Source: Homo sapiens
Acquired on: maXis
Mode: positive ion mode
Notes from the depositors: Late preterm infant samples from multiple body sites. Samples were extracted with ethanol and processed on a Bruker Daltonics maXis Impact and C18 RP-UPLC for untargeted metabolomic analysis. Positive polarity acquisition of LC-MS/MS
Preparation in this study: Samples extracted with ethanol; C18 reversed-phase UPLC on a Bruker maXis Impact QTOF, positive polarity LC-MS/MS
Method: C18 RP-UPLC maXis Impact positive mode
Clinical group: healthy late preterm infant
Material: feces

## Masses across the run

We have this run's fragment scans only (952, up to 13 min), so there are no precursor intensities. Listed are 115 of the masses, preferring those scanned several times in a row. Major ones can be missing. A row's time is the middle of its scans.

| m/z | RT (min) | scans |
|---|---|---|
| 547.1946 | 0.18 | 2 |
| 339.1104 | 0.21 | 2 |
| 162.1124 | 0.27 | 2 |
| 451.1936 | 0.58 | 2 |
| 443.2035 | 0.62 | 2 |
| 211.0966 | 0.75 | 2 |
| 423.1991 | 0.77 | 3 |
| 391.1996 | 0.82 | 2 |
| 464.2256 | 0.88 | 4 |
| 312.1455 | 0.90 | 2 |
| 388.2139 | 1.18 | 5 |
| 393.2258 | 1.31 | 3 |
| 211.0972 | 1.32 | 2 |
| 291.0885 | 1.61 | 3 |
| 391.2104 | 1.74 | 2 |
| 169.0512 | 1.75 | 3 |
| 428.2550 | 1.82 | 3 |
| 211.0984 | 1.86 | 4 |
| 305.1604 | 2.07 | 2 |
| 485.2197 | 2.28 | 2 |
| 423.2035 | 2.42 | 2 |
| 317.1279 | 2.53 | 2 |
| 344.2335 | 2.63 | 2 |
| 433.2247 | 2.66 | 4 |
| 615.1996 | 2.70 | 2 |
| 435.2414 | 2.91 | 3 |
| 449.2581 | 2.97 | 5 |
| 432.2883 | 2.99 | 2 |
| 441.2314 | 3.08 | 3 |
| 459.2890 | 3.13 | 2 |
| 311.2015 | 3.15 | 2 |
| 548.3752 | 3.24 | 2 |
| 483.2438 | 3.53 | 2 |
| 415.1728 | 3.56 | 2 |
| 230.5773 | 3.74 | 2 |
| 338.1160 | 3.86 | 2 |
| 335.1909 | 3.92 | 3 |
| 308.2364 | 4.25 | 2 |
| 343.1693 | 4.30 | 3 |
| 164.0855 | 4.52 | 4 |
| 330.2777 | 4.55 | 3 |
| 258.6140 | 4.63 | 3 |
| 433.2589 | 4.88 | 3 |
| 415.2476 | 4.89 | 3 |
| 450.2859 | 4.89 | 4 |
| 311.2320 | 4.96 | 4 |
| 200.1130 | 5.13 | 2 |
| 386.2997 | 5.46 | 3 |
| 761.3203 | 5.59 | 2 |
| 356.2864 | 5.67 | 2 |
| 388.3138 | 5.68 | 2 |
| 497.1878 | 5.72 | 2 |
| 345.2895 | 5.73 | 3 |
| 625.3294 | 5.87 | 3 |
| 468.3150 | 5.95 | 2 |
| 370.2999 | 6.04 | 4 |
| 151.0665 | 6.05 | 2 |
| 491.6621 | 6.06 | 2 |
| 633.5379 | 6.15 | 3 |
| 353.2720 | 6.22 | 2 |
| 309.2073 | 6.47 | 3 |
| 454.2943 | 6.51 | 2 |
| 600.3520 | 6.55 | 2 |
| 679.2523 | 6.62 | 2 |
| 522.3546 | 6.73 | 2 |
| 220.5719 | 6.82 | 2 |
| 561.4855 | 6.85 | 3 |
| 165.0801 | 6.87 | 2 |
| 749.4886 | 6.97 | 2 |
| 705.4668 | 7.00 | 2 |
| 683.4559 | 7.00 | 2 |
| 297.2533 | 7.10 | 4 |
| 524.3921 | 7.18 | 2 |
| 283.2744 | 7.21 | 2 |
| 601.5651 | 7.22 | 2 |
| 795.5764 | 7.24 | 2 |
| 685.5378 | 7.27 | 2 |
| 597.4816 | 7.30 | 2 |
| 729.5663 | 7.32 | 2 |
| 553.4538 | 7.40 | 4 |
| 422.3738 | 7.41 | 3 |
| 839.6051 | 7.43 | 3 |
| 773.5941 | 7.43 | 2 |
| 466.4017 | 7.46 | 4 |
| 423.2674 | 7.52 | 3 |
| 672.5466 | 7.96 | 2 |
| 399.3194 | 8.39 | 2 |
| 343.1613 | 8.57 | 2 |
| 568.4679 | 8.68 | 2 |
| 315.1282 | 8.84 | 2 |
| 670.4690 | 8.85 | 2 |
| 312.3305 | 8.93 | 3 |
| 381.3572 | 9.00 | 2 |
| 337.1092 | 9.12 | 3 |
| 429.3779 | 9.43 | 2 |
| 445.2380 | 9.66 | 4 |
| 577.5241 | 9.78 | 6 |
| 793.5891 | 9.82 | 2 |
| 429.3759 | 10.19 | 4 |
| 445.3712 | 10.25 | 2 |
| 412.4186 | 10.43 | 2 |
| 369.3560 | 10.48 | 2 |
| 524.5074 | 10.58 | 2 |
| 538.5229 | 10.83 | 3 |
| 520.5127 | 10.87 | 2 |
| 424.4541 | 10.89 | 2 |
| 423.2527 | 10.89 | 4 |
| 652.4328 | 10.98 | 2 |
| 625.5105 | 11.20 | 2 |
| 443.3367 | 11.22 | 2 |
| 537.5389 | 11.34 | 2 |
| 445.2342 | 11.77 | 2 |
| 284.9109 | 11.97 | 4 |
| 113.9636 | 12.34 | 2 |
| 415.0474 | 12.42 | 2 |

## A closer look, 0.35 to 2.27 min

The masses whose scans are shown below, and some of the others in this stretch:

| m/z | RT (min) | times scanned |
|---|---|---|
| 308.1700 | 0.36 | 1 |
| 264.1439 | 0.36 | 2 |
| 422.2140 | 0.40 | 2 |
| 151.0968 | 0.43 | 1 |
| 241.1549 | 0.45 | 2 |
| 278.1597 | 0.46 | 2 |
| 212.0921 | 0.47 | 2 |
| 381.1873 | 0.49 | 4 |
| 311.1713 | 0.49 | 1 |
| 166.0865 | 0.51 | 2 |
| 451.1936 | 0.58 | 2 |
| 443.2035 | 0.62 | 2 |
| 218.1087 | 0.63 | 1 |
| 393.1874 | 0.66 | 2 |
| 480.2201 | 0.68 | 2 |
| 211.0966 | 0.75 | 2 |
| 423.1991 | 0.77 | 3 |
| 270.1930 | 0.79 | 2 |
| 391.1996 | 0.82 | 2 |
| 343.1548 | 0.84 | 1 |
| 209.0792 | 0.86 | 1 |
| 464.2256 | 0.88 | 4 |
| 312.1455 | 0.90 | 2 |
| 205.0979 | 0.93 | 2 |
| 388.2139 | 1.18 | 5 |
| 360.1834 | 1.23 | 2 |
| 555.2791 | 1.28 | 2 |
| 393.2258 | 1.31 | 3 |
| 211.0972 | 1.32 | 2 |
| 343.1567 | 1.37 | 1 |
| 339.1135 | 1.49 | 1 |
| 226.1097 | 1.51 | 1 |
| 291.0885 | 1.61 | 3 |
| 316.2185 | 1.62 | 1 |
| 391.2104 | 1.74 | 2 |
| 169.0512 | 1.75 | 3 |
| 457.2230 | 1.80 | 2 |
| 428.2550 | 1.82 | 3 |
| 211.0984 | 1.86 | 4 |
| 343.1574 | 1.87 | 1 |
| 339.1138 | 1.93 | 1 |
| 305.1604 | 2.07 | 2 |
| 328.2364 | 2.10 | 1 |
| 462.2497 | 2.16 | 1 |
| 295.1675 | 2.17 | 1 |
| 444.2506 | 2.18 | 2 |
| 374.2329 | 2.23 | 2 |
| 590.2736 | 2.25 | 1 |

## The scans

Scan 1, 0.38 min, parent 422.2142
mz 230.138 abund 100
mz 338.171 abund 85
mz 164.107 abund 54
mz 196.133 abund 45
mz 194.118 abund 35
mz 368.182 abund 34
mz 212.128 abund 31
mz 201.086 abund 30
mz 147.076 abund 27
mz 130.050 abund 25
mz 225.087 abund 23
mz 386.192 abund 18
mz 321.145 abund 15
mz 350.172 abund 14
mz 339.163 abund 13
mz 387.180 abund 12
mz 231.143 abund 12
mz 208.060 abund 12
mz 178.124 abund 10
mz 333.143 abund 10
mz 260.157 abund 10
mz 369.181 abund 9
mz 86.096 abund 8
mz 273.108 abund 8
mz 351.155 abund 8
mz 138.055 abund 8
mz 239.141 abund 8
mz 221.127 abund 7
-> Ion C17H32N3O9+, likely [M+H]+ of C17H31N3O9; structure open. Confidence 0.85.
Assigned peaks: m/z 86.096 C5H12N+; m/z 130.050 C5H8NO3+; m/z 138.055 C7H8NO2+; m/z 147.076 C5H11N2O3+; m/z 164.107 C10H14NO+; m/z 178.124 C11H16NO+; m/z 194.118 C11H16NO2+; m/z 196.133 C11H18NO2+; m/z 201.086 C8H13N2O4+; m/z 212.128 C11H18NO3+; m/z 225.087 C10H13N2O4+; m/z 230.138 C11H20NO4+ loss of C6H12N2O5; m/z 239.141 C12H19N2O3+ loss of C5H13NO6; m/z 273.108 C11H17N2O6+ loss of C6H15NO3; m/z 321.145 C16H21N2O5+; m/z 338.171 C16H24N3O5+; m/z 339.163 C14H27O9+ loss of C3H5N3; m/z 350.172 C17H24N3O5+; m/z 351.155 C17H23N2O6+; m/z 368.182 C17H26N3O6+ loss of 3 H2O; m/z 386.192 C17H28N3O7+ loss of 2 H2O; m/z 387.180 C17H27N2O8+ loss of H2O + NH3

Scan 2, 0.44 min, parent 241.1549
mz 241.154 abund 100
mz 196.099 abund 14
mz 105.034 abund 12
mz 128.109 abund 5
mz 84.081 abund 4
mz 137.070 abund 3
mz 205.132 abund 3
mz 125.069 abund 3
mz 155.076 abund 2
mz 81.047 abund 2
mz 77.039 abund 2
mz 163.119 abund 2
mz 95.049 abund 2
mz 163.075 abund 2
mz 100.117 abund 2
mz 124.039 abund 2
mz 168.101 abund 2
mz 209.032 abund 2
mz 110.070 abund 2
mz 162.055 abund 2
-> Best ion formula, uncertain: C12H21N2O3+. This scan alone may not settle the call. Confidence 0.88.
Assigned peaks: m/z 77.039 C6H5+ loss of C6H16N2O3; m/z 81.047 C4H5N2+ loss of C8H16O3; m/z 84.081 C5H10N+ loss of C7H11NO3; m/z 95.049 C6H7O+ loss of C6H14N2O2; m/z 105.034 C7H5O+; m/z 124.039 C6H6NO2+ loss of C6H15NO; m/z 128.109 C7H14NO+ loss of C5H7NO2; m/z 137.070 C7H9N2O+ loss of C5H12O2; m/z 163.075 C10H11O2+; m/z 168.101 C9H14NO2+ loss of C3H7NO; m/z 196.099 C10H14NO3+ loss of C2H7N; m/z 241.154 C12H21N2O3+ (precursor)

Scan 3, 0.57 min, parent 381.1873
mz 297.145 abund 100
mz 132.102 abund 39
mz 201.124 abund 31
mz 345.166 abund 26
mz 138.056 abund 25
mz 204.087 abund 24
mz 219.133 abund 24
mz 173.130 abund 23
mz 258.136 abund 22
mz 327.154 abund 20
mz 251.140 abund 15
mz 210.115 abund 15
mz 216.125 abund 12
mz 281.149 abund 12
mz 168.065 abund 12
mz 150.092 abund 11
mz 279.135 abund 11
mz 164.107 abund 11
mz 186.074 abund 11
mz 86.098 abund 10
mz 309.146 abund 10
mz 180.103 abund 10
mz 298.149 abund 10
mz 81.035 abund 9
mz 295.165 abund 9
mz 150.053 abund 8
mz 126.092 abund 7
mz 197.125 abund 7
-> Ion C15H29N2O9+, likely [M+H]+ of C15H28N2O9; structure open. Confidence 0.89. Likely class: Carboxylic acids and derivatives.
Assigned peaks: m/z 81.035 C5H5O+; m/z 86.098 C5H12N+; m/z 126.092 C7H12NO+; m/z 132.102 C6H14NO2+; m/z 138.056 C7H8NO2+; m/z 150.092 C9H12NO+; m/z 164.107 C10H14NO+; m/z 168.065 C8H10NO3+; m/z 173.130 C8H17N2O2+; m/z 180.103 C10H14NO2+; m/z 201.124 C9H17N2O3+ loss of C6H12O6; m/z 204.087 C8H14NO5+ loss of C7H15NO4; m/z 216.125 C10H18NO4+ loss of C5H11NO5; m/z 219.133 C9H19N2O4+ loss of C6H10O5; m/z 251.140 C13H19N2O3+; m/z 258.136 C12H20NO5+ loss of C3H9NO4; m/z 279.135 C14H19N2O4+; m/z 281.149 C14H21N2O4+; m/z 297.145 C14H21N2O5+; m/z 309.146 C15H21N2O5+; m/z 345.166 C15H25N2O7+ loss of 2 H2O

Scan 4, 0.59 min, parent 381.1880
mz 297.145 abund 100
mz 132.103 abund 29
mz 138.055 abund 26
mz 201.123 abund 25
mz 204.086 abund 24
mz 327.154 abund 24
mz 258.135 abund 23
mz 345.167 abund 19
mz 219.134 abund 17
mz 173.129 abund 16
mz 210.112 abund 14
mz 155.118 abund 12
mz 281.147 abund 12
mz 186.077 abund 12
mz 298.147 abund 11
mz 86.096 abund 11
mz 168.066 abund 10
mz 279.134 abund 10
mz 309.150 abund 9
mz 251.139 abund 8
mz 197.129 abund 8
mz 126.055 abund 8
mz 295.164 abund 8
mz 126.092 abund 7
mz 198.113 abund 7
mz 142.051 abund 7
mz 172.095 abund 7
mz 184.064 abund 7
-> Ion C15H29N2O9+, likely [M+H]+ of C15H28N2O9; structure open. Confidence 0.89. Likely class: Carboxylic acids and derivatives.
Assigned peaks: m/z 86.096 C5H12N+; m/z 126.055 C6H8NO2+; m/z 126.092 C7H12NO+; m/z 132.103 C6H14NO2+; m/z 138.055 C7H8NO2+; m/z 142.051 C6H8NO3+; m/z 155.118 C8H15N2O+; m/z 168.066 C8H10NO3+; m/z 173.129 C8H17N2O2+; m/z 186.077 C8H12NO4+ loss of C7H17NO5; m/z 197.129 C10H17N2O2+ loss of C5H12O7; m/z 198.113 C10H16NO3+ loss of C5H13NO6; m/z 201.123 C9H17N2O3+ loss of C6H12O6; m/z 204.086 C8H14NO5+ loss of C7H15NO4; m/z 219.134 C9H19N2O4+ loss of C6H10O5; m/z 251.139 C13H19N2O3+; m/z 258.135 C12H20NO5+ loss of C3H9NO4; m/z 279.134 C14H19N2O4+; m/z 297.145 C14H21N2O5+; m/z 345.167 C15H25N2O7+ loss of 2 H2O

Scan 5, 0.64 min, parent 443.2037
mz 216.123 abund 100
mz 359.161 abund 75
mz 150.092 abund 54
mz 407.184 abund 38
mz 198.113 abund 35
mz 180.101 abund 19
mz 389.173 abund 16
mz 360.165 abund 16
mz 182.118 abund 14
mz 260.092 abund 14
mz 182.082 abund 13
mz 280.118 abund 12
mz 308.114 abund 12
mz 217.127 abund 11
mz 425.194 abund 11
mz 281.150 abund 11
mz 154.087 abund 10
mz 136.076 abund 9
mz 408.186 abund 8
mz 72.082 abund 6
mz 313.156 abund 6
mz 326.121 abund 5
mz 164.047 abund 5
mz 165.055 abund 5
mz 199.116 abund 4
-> Ion C20H31N2O9+, likely [M+H]+ of C20H30N2O9; structure open. Confidence 0.84.
Structure candidates for C20H30N2O9 [M+H]+, most likely first: CC(C)C(NCC1(O)OCC(O)C(O)C1O)C(=O)NC(Cc1ccc(O)cc1)C(=O)O 0.18; CC(C)C(NCC(=O)C(O)C(O)C(O)CO)C(=O)NC(Cc1ccc(O)cc1)C(=O)O (in silico) 0.10; none of these 0.72
Assigned peaks: m/z 72.082 C4H10N+; m/z 136.076 C8H10NO+; m/z 150.092 C9H12NO+; m/z 154.087 C8H12NO2+; m/z 165.055 C9H9O3+; m/z 180.101 C10H14NO2+; m/z 182.082 C9H12NO3+; m/z 182.118 C10H16NO2+; m/z 198.113 C10H16NO3+; m/z 216.123 C10H18NO4+; m/z 280.118 C14H18NO5+ loss of C6H13NO4; m/z 281.150 C14H21N2O4+ loss of C6H10O5; m/z 308.114 C15H18NO6+ loss of C5H13NO3; m/z 313.156 C18H21N2O3+; m/z 326.121 C15H20NO7+ loss of C5H11NO2; m/z 359.161 C19H23N2O5+; m/z 389.173 C20H25N2O6+ loss of 3 H2O; m/z 407.184 C20H27N2O7+ loss of 2 H2O; m/z 425.194 C20H29N2O8+ loss of H2O

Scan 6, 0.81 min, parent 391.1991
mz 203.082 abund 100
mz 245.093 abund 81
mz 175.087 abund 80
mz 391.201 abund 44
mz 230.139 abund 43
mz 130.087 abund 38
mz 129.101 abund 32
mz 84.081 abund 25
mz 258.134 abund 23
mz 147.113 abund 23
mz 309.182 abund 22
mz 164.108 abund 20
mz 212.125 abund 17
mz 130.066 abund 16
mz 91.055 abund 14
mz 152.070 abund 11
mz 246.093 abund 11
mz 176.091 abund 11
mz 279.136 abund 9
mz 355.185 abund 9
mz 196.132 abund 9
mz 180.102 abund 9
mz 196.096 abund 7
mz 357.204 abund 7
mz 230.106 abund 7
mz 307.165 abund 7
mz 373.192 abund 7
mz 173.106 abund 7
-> Ion C19H27N4O5+, likely [M+H]+ of C19H26N4O5; structure open. Confidence 0.78.
Structure candidates for C19H26N4O5 [M+H]+, most likely first: NCCCCC(NC(=O)CC1NC(=O)C(Cc2ccccc2)NC1=O)C(=O)O (in silico) 0.15; none of these 0.85
Assigned peaks: m/z 84.081 C5H10N+; m/z 91.055 C7H7+; m/z 129.101 C6H13N2O+; m/z 130.066 C9H8N+; m/z 130.087 C6H12NO2+; m/z 147.113 C6H15N2O2+; m/z 152.070 C8H10NO2+; m/z 164.108 C10H14NO+; m/z 175.087 C10H11N2O+; m/z 180.102 C10H14NO2+; m/z 196.132 C6H18N3O4+ loss of C13H9NO; m/z 203.082 C11H11N2O2+ loss of C8H16N2O3; m/z 212.125 C6H18N3O5+ loss of C13H9N; m/z 230.139 C11H20NO4+ loss of C8H7N3O; m/z 245.093 C13H13N2O3+ loss of C6H14N2O2; m/z 246.093 C17H12NO+; m/z 258.134 C12H20NO5+ loss of C7H7N3; m/z 279.136 C14H19N2O4+ loss of C5H8N2O; m/z 307.165 C16H23N2O4+ loss of C3H4N2O; m/z 309.182 C16H25N2O4+ loss of C3H2N2O; m/z 373.192 C19H25N4O4+ loss of H2O; m/z 391.201 C19H27N4O5+ (precursor)

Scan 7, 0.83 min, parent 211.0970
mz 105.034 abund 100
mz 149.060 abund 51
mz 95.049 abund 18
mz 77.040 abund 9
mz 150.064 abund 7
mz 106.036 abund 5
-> [M+H]+ of C11H14O4, probably 2-(2-Hydroxyethoxy)ethyl benzoate, O=C(OCCOCCO)c1ccccc1. Confidence 0.74. Likely class: Benzene and substituted derivatives.
Structure candidates for C11H14O4 [M+H]+, most likely first: 2-(2-Hydroxyethoxy)ethyl benzoate, O=C(OCCOCCO)c1ccccc1 0.74; none of these 0.26
Assigned peaks: m/z 77.040 C6H5+ phenyl; m/z 95.049 C6H7O+ loss of C5H8O3; m/z 105.034 C7H5O+ benzoyl; m/z 149.060 C9H9O2+ (piece *CCOC(=O)c1ccccc1)

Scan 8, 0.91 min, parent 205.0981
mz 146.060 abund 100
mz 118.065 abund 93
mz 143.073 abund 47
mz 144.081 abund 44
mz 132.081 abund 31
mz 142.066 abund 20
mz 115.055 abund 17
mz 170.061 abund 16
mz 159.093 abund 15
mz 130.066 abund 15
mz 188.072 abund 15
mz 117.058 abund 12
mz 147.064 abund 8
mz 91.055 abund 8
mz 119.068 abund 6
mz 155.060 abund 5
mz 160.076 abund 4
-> [M+H]+ of C11H12N2O2, probably Tryptophan, NC(Cc1c[nH]c2ccccc12)C(=O)O. Confidence 0.72. Likely class: Indoles and derivatives.
Structure candidates for C11H12N2O2 [M+H]+, most likely first: Tryptophan, NC(Cc1c[nH]c2ccccc12)C(=O)O 0.72; none of these 0.28
Assigned peaks: m/z 91.055 C7H7+ loss of C4H6N2O2; m/z 115.055 C9H7+ loss of C2H6N2O2; m/z 118.065 C8H8N+ (piece *c1c[nH]c2ccccc12); m/z 130.066 C9H8N+ indolylmethyl (quinolinium); m/z 132.081 C9H10N+ (piece *Cc1c[nH]c2ccccc12); m/z 142.066 C10H8N+ loss of CH5NO2; m/z 144.081 C10H10N+ loss of CH3NO2; m/z 146.060 C9H8NO+ loss of C2H5NO; m/z 155.060 C10H7N2+; m/z 159.093 C10H11N2+ tryptophan immonium; m/z 160.076 C10H10NO+ loss of CH3NO; m/z 170.061 C11H8NO+ loss of H2O + NH3; m/z 188.072 C11H10NO2+ loss of NH3

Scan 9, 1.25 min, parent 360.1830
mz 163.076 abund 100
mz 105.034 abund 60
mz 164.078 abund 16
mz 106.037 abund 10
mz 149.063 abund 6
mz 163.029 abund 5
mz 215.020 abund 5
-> [M+NH4]+ of C20H22O5; best candidate, uncertain: Di(propylene glycol) dibenzoate, CC(COCC(C)OC(=O)c1ccccc1)OC(=O)c1ccccc1. Confidence 0.63. Likely class: Benzene and substituted derivatives.
Structure candidates for C20H22O5 [M+NH4]+, most likely first: Di(propylene glycol) dibenzoate, CC(COCC(C)OC(=O)c1ccccc1)OC(=O)c1ccccc1 0.63; 2-(2-benzoyloxypropoxy)propyl benzoate, CC(COC(=O)c1ccccc1)OCC(C)OC(=O)c1ccccc1 0.14; 2-(1-benzoyloxypropan-2-yloxy)propyl benzoate, CC(COC(=O)c1ccccc1)OC(C)COC(=O)c1ccccc1 0.06; 3-(3-benzoyloxypropoxy)propyl benzoate, O=C(OCCCOCCCOC(=O)c1ccccc1)c1ccccc1 0.04; none of these 0.13
Assigned peaks: m/z 105.034 C7H5O+; m/z 163.076 C10H11O2+ loss of C10H15NO3

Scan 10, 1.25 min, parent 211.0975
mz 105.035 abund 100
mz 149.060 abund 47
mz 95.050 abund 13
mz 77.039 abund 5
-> [M+H]+ of C11H14O4; best candidate, uncertain: 2-(2-Hydroxyethoxy)ethyl benzoate, O=C(OCCOCCO)c1ccccc1. Confidence 0.55. Likely class: Benzene and substituted derivatives.
Structure candidates for C11H14O4 [M+H]+, most likely first: 2-(2-Hydroxyethoxy)ethyl benzoate, O=C(OCCOCCO)c1ccccc1 0.55; none of these 0.45
Assigned peaks: m/z 77.039 C6H5+ loss of C5H10O4; m/z 95.050 C6H7O+ loss of C5H8O3; m/z 105.035 C7H5O+ loss of C4H10O3; m/z 149.060 C9H9O2+ loss of C2H6O2

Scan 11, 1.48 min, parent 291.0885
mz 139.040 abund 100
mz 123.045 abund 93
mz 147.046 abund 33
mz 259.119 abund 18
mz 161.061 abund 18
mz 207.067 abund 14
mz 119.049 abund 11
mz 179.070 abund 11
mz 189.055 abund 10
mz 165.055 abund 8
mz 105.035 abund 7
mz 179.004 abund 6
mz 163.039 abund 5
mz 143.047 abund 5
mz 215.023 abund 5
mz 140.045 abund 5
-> [M+H]+ of C15H14O6, probably epicatechin, Oc1cc(O)c2c(c1)OC(c1ccc(O)c(O)c1)C(O)C2. Confidence 0.82. Likely class: Flavonoids.
Structure candidates for C15H14O6 [M+H]+, most likely first: epicatechin, Oc1cc(O)c2c(c1)OC(c1ccc(O)c(O)c1)C(O)C2 0.82; none of these 0.18
Assigned peaks: m/z 105.035 C7H5O+ loss of C8H10O5; m/z 119.049 C8H7O+ loss of C7H8O5; m/z 123.045 C7H7O2+ loss of C8H8O4; m/z 139.040 C7H7O3+ loss of C8H8O3; m/z 147.046 C9H7O2+ loss of C6H8O4; m/z 161.061 C10H9O2+ loss of C5H6O4; m/z 163.039 C9H7O3+ loss of C6H8O3; m/z 165.055 C9H9O3+ loss of C6H6O3; m/z 179.070 C10H11O3+ loss of C5H4O3; m/z 189.055 C11H9O3+ loss of C4H6O3; m/z 207.067 C11H11O4+ loss of C4H4O2

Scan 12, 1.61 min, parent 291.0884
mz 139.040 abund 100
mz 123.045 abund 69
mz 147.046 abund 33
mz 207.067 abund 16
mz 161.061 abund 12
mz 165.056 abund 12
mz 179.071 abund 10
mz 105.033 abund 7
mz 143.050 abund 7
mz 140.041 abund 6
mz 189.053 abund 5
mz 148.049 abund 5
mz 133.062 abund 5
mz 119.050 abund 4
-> [M+H]+ of C15H14O6, probably epicatechin, Oc1cc(O)c2c(c1)OC(c1ccc(O)c(O)c1)C(O)C2. Confidence 0.82. Likely class: Flavonoids.
Structure candidates for C15H14O6 [M+H]+, most likely first: epicatechin, Oc1cc(O)c2c(c1)OC(c1ccc(O)c(O)c1)C(O)C2 0.82; none of these 0.18
Assigned peaks: m/z 105.033 C7H5O+ loss of C8H10O5; m/z 119.050 C8H7O+ loss of C7H8O5; m/z 123.045 C7H7O2+ loss of C8H8O4; m/z 139.040 C7H7O3+ loss of C8H8O3; m/z 143.050 C10H7O+ loss of C5H8O5; m/z 147.046 C9H7O2+ loss of C6H8O4; m/z 161.061 C10H9O2+ loss of C5H6O4; m/z 165.056 C9H9O3+ loss of C6H6O3; m/z 179.071 C10H11O3+ loss of C5H4O3; m/z 189.053 C11H9O3+ loss of C4H6O3; m/z 207.067 C11H11O4+ loss of C4H4O2

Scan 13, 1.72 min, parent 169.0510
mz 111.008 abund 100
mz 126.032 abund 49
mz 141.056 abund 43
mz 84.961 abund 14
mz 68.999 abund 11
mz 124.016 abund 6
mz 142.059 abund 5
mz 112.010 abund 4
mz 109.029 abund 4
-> [M+H]+ of C8H8O4; best candidate, uncertain: 2,6-Dimethoxyquinone, COC1=CC(=O)C=C(OC)C1=O. Confidence 0.60.
Structure candidates for C8H8O4 [M+H]+, most likely first: 2,6-Dimethoxyquinone, COC1=CC(=O)C=C(OC)C1=O 0.60; 2,5-Dimethoxy-1,4-benzoquinone, COC1=CC(=O)C(OC)=CC1=O 0.14; 4,5-dimethoxycyclohexa-3,5-diene-1,2-dione, COC1=CC(=O)C(=O)C=C1OC 0.05; 3,5-dimethoxycyclohexa-3,5-diene-1,2-dione, COC1=CC(=O)C(=O)C(OC)=C1 0.04; none of these 0.17
Assigned peaks: m/z 109.029 C6H5O2+ loss of C2H4O2; m/z 111.008 C5H3O3+ loss of C3H6O; m/z 141.056 C7H9O3+ loss of CO

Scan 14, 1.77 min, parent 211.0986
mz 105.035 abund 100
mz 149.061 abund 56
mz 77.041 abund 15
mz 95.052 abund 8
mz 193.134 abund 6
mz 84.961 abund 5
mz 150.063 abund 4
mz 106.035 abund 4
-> Tentatively 2-(2-Hydroxyethoxy)ethyl benzoate, O=C(OCCOCCO)c1ccccc1 or a related isomer (C11H14O4, [M+H]+). Confidence 0.52. Likely class: Benzene and substituted derivatives.
Structure candidates for C11H14O4 [M+H]+, most likely first: 2-(2-Hydroxyethoxy)ethyl benzoate, O=C(OCCOCCO)c1ccccc1 0.41; none of these 0.59
Assigned peaks: m/z 105.035 C7H5O+ loss of C4H10O3; m/z 149.061 C9H9O2+ loss of C2H6O2

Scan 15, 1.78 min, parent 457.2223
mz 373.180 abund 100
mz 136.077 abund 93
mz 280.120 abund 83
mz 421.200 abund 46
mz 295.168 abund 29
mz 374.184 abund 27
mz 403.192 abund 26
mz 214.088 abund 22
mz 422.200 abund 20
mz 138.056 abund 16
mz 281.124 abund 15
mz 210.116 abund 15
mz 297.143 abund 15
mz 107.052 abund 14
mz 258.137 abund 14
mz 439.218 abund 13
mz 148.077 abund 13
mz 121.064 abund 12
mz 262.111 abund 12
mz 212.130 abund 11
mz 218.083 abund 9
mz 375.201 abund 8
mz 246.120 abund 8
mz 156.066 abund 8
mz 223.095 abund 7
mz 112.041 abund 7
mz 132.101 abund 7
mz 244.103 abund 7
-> Ion C21H33N2O9+, likely [M+H]+ of C21H32N2O9; structure open. This scan alone may not settle the call. Confidence 0.76.
Assigned peaks: m/z 112.041 C5H6NO2+; m/z 121.064 C8H9O+; m/z 132.101 C6H14NO2+; m/z 136.077 C8H10NO+; m/z 138.056 C7H8NO2+; m/z 148.077 C9H10NO+; m/z 156.066 C7H10NO3+; m/z 212.130 C11H18NO3+; m/z 214.088 C13H12NO2+; m/z 218.083 C12H12NO3+; m/z 244.103 C7H18NO8+; m/z 258.137 C12H20NO5+ loss of C9H13NO4; m/z 262.111 C14H16NO4+ loss of C7H17NO5; m/z 280.120 C14H18NO5+ loss of C7H15NO4; m/z 295.168 C15H23N2O4+ loss of C6H10O5; m/z 373.180 C20H25N2O5+; m/z 375.201 C18H31O8+ loss of C3H2N2O; m/z 403.192 C21H27N2O6+ loss of 3 H2O; m/z 421.200 C21H29N2O7+ loss of 2 H2O

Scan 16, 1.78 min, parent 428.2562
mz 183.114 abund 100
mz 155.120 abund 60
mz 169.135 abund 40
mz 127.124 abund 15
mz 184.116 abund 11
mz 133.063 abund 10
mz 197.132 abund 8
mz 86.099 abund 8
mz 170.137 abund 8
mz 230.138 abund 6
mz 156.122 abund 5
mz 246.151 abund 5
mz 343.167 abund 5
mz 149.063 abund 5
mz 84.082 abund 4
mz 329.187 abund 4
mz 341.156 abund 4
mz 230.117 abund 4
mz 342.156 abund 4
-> Ion C19H34N5O6+, likely [M+H]+ of C19H33N5O6; structure open. This scan alone may not settle the call. Confidence 0.78.
Assigned peaks: m/z 84.082 C5H10N+; m/z 86.099 C5H12N+; m/z 127.124 C7H15N2+; m/z 133.063 C4H9N2O3+; m/z 155.120 C8H15N2O+; m/z 169.135 C9H17N2O+; m/z 183.114 C9H15N2O2+; m/z 197.132 C15H17+; m/z 230.138 C11H20NO4+ loss of C8H14N4O2; m/z 246.151 C15H20NO2+ loss of C4H14N4O4

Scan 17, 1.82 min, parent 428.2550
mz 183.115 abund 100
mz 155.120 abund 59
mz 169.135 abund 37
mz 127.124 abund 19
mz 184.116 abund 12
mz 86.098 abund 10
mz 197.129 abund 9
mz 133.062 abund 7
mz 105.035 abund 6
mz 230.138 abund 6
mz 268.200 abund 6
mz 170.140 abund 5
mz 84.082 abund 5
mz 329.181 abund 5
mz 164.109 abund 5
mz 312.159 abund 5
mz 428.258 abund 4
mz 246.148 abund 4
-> Ion C19H34N5O6+, likely [M+H]+ of C19H33N5O6; structure open. This scan alone may not settle the call. Confidence 0.76.
Assigned peaks: m/z 84.082 C5H10N+; m/z 86.098 C5H12N+; m/z 105.035 C7H5O+; m/z 127.124 C7H15N2+; m/z 133.062 C4H9N2O3+; m/z 155.120 C8H15N2O+; m/z 164.109 C10H14NO+; m/z 169.135 C9H17N2O+; m/z 183.115 C9H15N2O2+; m/z 197.129 C10H17N2O2+; m/z 230.138 C11H20NO4+ loss of C8H14N4O2; m/z 268.200 C9H26N5O4+ loss of C10H8O2; m/z 329.181 C14H25N4O5+ loss of C5H9NO

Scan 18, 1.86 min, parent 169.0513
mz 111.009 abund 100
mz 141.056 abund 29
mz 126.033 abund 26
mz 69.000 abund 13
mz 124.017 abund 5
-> [M+H]+ of C8H8O4; best candidate, uncertain: 2,6-Dimethoxyquinone, COC1=CC(=O)C=C(OC)C1=O. Confidence 0.60. Likely class: Organooxygen compounds.
Structure candidates for C8H8O4 [M+H]+, most likely first: 2,6-Dimethoxyquinone, COC1=CC(=O)C=C(OC)C1=O 0.60; 2,5-Dimethoxy-1,4-benzoquinone, COC1=CC(=O)C(OC)=CC1=O 0.14; 4,5-dimethoxycyclohexa-3,5-diene-1,2-dione, COC1=CC(=O)C(=O)C=C1OC 0.05; 3,5-dimethoxycyclohexa-3,5-diene-1,2-dione, COC1=CC(=O)C(=O)C(OC)=C1 0.04; none of these 0.17
Assigned peaks: m/z 111.009 C5H3O3+ loss of C3H6O; m/z 141.056 C7H9O3+ loss of CO

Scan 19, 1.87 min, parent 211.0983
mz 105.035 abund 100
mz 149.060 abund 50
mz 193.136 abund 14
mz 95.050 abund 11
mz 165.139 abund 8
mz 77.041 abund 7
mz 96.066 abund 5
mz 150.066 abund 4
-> Tentatively 2-(2-Hydroxyethoxy)ethyl benzoate, O=C(OCCOCCO)c1ccccc1 or a related isomer (C11H14O4, [M+H]+). Confidence 0.52. Likely class: Benzene and substituted derivatives.
Structure candidates for C11H14O4 [M+H]+, most likely first: 2-(2-Hydroxyethoxy)ethyl benzoate, O=C(OCCOCCO)c1ccccc1 0.41; none of these 0.59
Assigned peaks: m/z 77.041 C6H5+ loss of C5H10O4; m/z 95.050 C6H7O+ loss of C5H8O3; m/z 105.035 C7H5O+ loss of C4H10O3; m/z 149.060 C9H9O2+ loss of C2H6O2

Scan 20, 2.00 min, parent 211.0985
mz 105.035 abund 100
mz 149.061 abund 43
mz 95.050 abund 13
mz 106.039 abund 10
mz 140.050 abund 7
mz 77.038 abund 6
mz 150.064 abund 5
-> Tentatively 2-(2-Hydroxyethoxy)ethyl benzoate, O=C(OCCOCCO)c1ccccc1 or a related isomer (C11H14O4, [M+H]+). Confidence 0.52. Likely class: Benzene and substituted derivatives.
Structure candidates for C11H14O4 [M+H]+, most likely first: 2-(2-Hydroxyethoxy)ethyl benzoate, O=C(OCCOCCO)c1ccccc1 0.41; none of these 0.59
Assigned peaks: m/z 77.038 C6H5+ loss of C5H10O4; m/z 95.050 C6H7O+ loss of C5H8O3; m/z 105.035 C7H5O+ loss of C4H10O3; m/z 149.061 C9H9O2+ loss of C2H6O2

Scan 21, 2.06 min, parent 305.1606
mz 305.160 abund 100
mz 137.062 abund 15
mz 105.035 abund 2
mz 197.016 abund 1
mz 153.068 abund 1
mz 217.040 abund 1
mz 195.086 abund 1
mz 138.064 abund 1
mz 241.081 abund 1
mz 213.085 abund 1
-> [M+Na]+ of C12H26O7; best candidate, uncertain: Hexaethylene glycol, OCCOCCOCCOCCOCCOCCO. Another ion of the same compound would help confirm this. Confidence 0.68.
Assigned peaks: m/z 105.035 C7H5O+; m/z 137.062 C8H9O2+; m/z 195.086 C7H15O6+ loss of C5H11NaO; m/z 305.160 C12H26NaO7+ (precursor)

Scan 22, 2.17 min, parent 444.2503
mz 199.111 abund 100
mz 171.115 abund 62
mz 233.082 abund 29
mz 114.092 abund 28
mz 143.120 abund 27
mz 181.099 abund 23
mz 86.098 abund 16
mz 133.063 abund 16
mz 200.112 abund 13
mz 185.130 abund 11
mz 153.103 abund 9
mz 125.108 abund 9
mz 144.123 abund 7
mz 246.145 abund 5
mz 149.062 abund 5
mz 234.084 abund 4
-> Best ion formula, uncertain: C19H34N5O7+. This scan alone may not settle the call. Confidence 0.72.
Assigned peaks: m/z 86.098 C5H12N+; m/z 114.092 C6H12NO+; m/z 125.108 C7H13N2+; m/z 133.063 C4H9N2O3+; m/z 143.120 C7H15N2O+; m/z 149.062 C9H9O2+; m/z 153.103 C8H13N2O+; m/z 171.115 C8H15N2O2+; m/z 181.099 C9H13N2O2+; m/z 185.130 C9H17N2O2+; m/z 246.145 C10H20N3O4+ loss of C9H14N2O3

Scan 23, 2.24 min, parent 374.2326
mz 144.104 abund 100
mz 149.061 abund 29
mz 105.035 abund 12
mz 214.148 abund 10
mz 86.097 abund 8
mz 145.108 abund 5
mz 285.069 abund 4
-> Best ion formula, uncertain: C17H32N3O6+. This scan alone may not settle the call. Confidence 0.69.
Assigned peaks: m/z 86.097 C5H12N+; m/z 105.035 C7H5O+; m/z 144.104 C7H14NO2+; m/z 149.061 C9H9O2+

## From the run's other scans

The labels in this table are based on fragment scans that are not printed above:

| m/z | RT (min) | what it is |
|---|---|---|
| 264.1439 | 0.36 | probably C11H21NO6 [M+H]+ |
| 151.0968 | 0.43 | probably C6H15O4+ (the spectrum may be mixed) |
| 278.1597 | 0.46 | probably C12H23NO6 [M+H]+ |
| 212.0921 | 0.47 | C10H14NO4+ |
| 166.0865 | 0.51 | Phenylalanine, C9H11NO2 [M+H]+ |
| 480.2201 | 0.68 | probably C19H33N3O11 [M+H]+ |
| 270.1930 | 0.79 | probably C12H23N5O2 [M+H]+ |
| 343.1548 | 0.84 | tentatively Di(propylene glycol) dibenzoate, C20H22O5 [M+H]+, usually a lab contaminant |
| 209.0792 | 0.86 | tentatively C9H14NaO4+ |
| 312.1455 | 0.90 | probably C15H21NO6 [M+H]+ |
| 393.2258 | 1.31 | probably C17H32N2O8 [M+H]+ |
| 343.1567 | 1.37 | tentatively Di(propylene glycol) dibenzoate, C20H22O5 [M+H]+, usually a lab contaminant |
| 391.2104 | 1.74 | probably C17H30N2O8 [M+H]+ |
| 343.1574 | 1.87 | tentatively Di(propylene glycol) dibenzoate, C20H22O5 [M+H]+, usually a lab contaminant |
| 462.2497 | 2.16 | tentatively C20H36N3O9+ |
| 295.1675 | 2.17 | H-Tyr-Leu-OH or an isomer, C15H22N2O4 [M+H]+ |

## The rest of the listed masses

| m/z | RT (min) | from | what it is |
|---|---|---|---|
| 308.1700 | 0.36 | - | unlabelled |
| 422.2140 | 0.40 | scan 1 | probably C17H31N3O9 [M+H]+ |
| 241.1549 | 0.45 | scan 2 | tentatively C12H21N2O3+ |
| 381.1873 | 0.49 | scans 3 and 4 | probably C15H28N2O9 [M+H]+ |
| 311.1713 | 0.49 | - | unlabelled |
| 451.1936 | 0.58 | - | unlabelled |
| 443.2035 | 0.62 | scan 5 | probably C20H30N2O9 [M+H]+ |
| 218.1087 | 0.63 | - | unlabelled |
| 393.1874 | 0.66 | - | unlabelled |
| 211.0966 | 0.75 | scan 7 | likely 2-(2-Hydroxyethoxy)ethyl benzoate, C11H14O4 [M+H]+, usually a lab contaminant |
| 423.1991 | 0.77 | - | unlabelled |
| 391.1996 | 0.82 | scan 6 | probably C19H26N4O5 [M+H]+ |
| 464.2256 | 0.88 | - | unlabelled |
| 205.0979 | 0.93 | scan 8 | likely Tryptophan, C11H12N2O2 [M+H]+ |
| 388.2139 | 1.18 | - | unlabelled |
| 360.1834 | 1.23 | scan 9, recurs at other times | tentatively Di(propylene glycol) dibenzoate, C20H22O5 [M+NH4]+, usually a lab contaminant (perhaps background, or a peak's tail) |
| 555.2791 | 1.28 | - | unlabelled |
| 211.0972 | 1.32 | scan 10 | tentatively 2-(2-Hydroxyethoxy)ethyl benzoate, C11H14O4 [M+H]+, usually a lab contaminant |
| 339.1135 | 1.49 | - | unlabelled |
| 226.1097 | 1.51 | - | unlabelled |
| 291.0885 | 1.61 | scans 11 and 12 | likely epicatechin, C15H14O6 [M+H]+ |
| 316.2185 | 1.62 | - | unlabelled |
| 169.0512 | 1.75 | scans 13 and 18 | tentatively 2,6-Dimethoxyquinone, C8H8O4 [M+H]+ |
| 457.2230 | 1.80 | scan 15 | probably C21H32N2O9 [M+H]+ |
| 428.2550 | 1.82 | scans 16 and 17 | probably C19H33N5O6 [M+H]+ |
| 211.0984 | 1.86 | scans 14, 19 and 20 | tentatively 2-(2-Hydroxyethoxy)ethyl benzoate or an isomer, C11H14O4 [M+H]+, usually a lab contaminant |
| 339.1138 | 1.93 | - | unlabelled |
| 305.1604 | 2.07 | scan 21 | tentatively Hexaethylene glycol, C12H26O7 [M+Na]+, usually a lab contaminant |
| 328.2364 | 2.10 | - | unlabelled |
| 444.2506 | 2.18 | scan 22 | tentatively C19H34N5O7+ |
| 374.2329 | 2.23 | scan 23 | tentatively C17H32N3O6+ |
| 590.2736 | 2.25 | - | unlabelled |